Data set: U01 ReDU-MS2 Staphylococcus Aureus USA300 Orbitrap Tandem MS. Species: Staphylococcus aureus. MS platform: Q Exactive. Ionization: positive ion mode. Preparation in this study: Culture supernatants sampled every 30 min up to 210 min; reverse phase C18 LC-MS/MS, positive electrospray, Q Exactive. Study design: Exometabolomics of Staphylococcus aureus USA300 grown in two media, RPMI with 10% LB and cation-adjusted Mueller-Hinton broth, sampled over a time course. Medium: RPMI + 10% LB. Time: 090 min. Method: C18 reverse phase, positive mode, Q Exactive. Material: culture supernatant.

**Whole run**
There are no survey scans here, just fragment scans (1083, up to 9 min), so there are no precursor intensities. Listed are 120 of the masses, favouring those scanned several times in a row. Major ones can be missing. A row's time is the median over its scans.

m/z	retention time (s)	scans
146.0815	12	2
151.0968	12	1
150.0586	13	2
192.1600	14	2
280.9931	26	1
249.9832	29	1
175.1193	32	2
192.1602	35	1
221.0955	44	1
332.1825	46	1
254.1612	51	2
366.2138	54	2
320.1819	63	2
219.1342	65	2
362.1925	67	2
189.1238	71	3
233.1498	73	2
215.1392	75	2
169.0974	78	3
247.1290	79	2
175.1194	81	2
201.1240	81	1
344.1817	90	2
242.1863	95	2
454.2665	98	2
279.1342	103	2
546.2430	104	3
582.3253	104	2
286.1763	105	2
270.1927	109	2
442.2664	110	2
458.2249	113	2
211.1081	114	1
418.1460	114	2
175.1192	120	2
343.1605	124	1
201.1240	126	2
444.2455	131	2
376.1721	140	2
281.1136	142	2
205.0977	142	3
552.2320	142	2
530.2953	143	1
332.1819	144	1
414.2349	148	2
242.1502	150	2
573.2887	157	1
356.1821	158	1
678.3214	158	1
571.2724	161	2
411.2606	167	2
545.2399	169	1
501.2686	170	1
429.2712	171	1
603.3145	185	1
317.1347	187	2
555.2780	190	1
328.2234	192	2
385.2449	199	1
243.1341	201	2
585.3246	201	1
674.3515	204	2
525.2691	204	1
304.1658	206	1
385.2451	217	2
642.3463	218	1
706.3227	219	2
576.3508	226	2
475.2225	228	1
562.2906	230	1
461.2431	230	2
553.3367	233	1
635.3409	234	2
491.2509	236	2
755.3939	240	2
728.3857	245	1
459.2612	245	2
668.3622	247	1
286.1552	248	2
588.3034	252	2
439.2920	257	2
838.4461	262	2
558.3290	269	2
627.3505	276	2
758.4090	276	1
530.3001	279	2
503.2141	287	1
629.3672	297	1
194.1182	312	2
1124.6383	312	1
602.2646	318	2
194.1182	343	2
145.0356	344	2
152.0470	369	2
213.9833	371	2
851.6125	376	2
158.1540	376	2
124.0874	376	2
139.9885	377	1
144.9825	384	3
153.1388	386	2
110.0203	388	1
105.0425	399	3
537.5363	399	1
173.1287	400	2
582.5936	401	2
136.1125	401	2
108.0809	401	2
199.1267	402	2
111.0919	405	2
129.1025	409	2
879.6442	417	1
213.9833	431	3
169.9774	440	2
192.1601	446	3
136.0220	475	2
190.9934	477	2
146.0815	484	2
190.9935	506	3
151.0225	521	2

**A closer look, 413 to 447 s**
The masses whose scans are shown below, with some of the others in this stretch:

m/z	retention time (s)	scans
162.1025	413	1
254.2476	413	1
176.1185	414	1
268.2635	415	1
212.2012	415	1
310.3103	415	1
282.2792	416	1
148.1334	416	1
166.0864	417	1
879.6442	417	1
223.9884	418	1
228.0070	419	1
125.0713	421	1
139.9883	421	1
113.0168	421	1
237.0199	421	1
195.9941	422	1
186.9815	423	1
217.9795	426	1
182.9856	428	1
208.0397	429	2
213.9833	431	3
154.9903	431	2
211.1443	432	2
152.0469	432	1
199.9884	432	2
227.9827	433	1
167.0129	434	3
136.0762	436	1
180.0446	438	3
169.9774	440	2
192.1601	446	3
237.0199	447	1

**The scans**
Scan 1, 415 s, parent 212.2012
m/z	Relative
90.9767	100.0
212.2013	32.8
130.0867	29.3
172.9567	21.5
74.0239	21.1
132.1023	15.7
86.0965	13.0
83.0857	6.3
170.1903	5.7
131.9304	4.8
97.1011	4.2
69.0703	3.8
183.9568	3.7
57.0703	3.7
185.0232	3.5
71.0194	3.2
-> Tentative composition C13H26NO+. The call may need more than this one scan. Some main peaks are unassigned, so the spectrum may be mixed.

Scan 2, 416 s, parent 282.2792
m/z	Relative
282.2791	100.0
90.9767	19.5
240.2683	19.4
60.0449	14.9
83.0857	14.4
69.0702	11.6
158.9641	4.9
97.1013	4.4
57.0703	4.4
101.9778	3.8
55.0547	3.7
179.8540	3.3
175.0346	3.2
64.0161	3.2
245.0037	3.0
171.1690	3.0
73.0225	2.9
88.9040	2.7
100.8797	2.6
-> Composition C18H36NO+; not identified further.
Candidates, with the chance of each:
- CCCCCCC=CCCCCCCCCNC(C)=O as [M+H]+ (in silico): 0.13
- N-[(2S,3R)-3-hydroxyhexadecan-2-yl]acetamide, CCCCCCCCCCCCCC(O)C(C)NC(C)=O as [M+H-H2O]+: 0.08
- none of these: 0.79
Fragment ions:
- m/z 282.2791 C18H36NO+ (precursor)
- m/z 240.2683 C16H34N+
- m/z 97.1013 C7H13+
- m/z 83.0857 C6H11+
- m/z 69.0702 C5H9+
- m/z 60.0449 C2H6NO+
- m/z 57.0703 C4H9+
- m/z 55.0547 C4H7+

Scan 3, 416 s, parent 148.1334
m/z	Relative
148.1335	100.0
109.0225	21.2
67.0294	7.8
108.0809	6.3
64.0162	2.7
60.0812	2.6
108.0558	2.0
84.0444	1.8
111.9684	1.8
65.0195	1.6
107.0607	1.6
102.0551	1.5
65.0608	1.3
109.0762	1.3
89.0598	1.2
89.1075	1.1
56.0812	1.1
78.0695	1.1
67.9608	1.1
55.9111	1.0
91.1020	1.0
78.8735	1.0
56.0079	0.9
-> Tentative composition C7H18NO2+. The call may need more than this one scan.

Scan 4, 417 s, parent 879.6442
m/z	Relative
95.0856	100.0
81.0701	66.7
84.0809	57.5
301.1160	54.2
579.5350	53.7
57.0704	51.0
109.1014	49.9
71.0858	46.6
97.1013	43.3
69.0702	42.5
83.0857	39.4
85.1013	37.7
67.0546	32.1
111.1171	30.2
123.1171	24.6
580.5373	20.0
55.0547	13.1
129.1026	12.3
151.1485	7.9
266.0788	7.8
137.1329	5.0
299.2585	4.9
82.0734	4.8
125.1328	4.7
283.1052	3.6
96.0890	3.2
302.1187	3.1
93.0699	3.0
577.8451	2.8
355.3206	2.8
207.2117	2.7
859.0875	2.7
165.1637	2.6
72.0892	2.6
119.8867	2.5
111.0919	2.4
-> Small ions: 151.1485 C11H19+, 137.1329 C10H17+, 129.1026 C6H13N2O+, 123.1171 C9H15+, 111.1171 C8H15+, 109.1014 C8H13+, 97.1013 C7H13+, 95.0856 C7H11+, 85.1013 C6H13+, 84.0809 C5H10N+, 83.0857 C6H11+, 81.0701 C6H9+, 71.0858 C5H11+, 69.0702 C5H9+, 67.0546 C5H7+, 57.0704 C4H9+, 55.0547 C4H7+. Possible markers: 84.0809 (lysine or pipecolate immonium). No formula scored well. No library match.

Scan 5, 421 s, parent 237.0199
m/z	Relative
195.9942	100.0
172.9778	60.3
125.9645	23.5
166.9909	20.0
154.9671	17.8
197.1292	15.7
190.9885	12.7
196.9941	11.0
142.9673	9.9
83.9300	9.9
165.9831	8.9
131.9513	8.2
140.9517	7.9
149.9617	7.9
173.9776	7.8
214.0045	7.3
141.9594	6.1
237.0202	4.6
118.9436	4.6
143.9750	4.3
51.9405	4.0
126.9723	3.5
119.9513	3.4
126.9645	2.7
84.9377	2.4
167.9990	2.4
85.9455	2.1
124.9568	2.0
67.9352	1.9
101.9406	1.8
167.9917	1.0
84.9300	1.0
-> Reads as metal adduct ion.

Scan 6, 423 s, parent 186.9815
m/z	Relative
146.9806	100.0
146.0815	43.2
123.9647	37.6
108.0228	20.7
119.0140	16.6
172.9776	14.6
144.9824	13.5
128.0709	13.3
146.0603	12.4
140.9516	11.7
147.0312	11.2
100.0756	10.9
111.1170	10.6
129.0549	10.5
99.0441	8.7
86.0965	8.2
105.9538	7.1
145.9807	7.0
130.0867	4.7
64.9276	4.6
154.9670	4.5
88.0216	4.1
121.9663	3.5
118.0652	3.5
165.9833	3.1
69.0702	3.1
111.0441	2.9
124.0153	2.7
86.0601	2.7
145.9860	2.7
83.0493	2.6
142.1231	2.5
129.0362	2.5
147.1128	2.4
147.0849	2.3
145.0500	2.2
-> No formula scored well. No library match.

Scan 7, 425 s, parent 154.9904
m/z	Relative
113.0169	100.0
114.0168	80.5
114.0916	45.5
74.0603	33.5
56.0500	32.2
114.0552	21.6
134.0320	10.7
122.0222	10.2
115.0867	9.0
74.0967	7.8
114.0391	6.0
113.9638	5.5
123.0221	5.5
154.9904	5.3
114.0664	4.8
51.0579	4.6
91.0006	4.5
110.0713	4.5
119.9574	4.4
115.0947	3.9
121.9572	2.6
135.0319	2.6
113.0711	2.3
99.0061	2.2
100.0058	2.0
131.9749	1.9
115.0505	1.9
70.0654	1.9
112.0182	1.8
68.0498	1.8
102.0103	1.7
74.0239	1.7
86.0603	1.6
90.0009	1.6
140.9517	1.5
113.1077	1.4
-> No formula scored well. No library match.

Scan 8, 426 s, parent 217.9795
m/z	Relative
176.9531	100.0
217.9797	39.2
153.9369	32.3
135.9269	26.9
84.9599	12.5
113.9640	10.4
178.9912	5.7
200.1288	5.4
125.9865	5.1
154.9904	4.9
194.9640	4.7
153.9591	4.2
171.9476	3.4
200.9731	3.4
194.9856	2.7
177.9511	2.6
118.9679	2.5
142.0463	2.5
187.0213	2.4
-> Reads as inorganic or metal-containing ion.

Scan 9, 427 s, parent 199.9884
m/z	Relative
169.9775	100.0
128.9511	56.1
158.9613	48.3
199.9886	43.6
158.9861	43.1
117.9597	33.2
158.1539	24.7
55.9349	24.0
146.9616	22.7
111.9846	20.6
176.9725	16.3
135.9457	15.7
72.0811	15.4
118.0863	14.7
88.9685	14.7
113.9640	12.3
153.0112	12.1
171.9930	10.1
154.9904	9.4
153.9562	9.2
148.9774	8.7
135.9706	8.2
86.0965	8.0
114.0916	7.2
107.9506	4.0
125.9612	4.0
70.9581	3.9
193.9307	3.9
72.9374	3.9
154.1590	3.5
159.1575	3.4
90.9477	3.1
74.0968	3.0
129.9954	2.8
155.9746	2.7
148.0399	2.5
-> Reads as inorganic or metal-containing ion.

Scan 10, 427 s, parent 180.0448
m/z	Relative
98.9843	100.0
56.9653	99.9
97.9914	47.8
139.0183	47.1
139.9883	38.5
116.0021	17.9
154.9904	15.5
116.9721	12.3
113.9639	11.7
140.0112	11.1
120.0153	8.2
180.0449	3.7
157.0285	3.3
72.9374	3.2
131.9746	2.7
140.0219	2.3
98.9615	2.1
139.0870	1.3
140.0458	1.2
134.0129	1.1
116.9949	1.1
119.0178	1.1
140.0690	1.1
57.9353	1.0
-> Likely calcium adduct ion: CaC6H10N3O+. A better scan would help confirm this.

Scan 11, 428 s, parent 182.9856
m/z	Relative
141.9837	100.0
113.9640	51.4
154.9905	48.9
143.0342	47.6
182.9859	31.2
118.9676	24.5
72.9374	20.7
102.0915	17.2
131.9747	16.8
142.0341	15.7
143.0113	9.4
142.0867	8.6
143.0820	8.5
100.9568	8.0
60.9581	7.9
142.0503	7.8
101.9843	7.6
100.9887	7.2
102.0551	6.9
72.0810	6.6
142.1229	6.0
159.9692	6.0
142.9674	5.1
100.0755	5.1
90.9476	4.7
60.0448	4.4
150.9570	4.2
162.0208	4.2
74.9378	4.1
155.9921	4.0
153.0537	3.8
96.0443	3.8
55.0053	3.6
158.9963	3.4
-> Reads as inorganic or metal-containing ion. A better scan would help confirm this.

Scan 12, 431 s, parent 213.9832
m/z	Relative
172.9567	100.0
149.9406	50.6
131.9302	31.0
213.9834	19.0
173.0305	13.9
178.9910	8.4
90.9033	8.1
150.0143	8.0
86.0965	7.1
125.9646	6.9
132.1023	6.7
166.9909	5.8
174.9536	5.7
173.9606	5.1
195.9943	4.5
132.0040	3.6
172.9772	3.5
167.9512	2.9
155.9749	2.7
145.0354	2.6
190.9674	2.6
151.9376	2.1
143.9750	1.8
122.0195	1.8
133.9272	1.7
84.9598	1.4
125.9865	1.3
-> Reads as inorganic or metal-containing ion.

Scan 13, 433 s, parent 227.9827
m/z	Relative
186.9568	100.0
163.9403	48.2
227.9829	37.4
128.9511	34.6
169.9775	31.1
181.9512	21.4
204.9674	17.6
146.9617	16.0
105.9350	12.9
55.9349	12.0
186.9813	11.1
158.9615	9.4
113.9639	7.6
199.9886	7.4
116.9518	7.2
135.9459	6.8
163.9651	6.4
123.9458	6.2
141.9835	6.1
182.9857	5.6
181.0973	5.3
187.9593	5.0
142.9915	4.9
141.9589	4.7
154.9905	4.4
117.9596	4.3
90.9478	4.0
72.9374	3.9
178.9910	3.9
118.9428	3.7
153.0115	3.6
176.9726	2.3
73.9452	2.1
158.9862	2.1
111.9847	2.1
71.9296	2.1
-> Reads as inorganic or metal-containing ion.

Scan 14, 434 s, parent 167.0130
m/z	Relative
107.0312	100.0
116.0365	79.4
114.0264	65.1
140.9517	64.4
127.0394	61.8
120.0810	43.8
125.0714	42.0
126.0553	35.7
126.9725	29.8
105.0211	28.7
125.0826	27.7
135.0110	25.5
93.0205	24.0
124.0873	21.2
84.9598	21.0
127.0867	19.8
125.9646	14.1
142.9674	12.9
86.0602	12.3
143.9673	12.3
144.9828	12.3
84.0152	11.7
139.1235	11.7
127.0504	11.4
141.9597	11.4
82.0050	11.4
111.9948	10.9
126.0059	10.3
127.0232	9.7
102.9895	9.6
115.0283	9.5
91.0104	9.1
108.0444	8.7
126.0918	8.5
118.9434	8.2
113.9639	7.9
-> No formula scored well. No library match.

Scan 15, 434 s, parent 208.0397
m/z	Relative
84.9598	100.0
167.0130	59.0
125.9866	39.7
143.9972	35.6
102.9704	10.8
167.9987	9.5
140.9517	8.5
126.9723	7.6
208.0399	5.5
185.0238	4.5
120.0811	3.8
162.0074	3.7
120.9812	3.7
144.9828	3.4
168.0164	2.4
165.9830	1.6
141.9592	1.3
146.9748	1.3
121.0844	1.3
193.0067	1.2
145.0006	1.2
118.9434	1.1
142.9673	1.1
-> Likely calcium adduct ion: CaC7H10N3O2+.

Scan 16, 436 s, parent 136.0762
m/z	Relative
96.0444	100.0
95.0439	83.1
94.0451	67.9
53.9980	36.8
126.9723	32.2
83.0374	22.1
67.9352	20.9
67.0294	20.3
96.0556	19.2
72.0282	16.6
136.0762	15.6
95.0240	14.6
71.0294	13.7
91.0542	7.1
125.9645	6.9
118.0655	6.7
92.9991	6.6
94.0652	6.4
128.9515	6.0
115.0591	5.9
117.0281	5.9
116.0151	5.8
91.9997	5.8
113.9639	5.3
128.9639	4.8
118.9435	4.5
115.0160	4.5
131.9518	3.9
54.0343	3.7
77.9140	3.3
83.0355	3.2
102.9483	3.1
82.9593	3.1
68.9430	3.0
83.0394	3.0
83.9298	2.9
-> Composition C8H10NO+; not identified further. Some main peaks are unassigned, so the spectrum may be mixed.

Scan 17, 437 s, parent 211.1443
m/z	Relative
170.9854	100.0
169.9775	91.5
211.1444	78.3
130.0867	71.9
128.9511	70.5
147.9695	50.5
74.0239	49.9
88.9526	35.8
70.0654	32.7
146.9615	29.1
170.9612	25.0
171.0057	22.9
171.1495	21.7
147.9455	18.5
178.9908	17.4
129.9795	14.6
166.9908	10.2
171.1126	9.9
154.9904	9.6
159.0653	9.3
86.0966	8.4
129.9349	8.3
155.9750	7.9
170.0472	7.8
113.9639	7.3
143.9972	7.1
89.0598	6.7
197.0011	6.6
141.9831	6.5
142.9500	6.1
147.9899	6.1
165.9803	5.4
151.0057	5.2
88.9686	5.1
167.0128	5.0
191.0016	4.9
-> Tentative composition C11H19N2O2+. The call may need more than this one scan. Some main peaks are unassigned, so the spectrum may be mixed.

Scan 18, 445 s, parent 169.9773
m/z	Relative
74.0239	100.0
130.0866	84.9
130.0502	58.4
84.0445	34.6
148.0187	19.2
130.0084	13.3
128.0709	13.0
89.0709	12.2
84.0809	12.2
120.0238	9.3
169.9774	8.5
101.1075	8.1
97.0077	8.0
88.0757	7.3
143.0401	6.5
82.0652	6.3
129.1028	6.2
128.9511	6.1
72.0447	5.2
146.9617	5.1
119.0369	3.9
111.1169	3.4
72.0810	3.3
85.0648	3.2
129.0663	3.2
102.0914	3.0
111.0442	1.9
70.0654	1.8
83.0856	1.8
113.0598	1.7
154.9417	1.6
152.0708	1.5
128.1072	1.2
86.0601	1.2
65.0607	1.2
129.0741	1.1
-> Small ions: 74.0239 C2H4NO2+. No formula scored well. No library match.

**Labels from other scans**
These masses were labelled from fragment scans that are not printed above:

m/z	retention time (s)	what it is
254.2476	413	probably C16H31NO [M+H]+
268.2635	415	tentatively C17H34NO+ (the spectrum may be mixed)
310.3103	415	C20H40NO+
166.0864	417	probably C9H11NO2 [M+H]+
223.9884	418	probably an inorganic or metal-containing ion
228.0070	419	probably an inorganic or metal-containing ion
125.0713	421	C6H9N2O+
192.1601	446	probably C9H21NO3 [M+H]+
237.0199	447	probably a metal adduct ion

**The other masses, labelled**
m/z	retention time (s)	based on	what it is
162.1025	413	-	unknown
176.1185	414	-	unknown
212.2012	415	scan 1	tentatively C13H26NO+ (the spectrum may be mixed)
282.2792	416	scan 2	C18H36NO+
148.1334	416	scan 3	tentatively C7H18NO2+
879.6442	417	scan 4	unknown
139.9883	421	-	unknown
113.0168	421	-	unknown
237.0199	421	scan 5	probably a metal adduct ion
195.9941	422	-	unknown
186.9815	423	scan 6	unknown
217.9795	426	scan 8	probably an inorganic or metal-containing ion
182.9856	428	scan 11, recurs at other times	probably an inorganic or metal-containing ion (perhaps background, or a peak's tail)
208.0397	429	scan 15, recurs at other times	probably a calcium adduct ion (perhaps background, or a peak's tail)
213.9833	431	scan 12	probably an inorganic or metal-containing ion
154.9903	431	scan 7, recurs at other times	unknown (perhaps background, or a peak's tail)
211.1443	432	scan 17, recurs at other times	tentatively C11H19N2O2+ (the spectrum may be mixed) (perhaps background, or a peak's tail)
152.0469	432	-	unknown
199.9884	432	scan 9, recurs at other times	probably an inorganic or metal-containing ion (perhaps background, or a peak's tail)
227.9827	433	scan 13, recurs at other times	probably an inorganic or metal-containing ion (perhaps background, or a peak's tail)
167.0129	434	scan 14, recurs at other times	unknown (perhaps background, or a peak's tail)
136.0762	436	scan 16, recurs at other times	probably C8H10NO+ (the spectrum may be mixed) (perhaps background, or a peak's tail)
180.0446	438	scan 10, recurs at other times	probably a calcium adduct ion (perhaps background, or a peak's tail)
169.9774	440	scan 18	unknown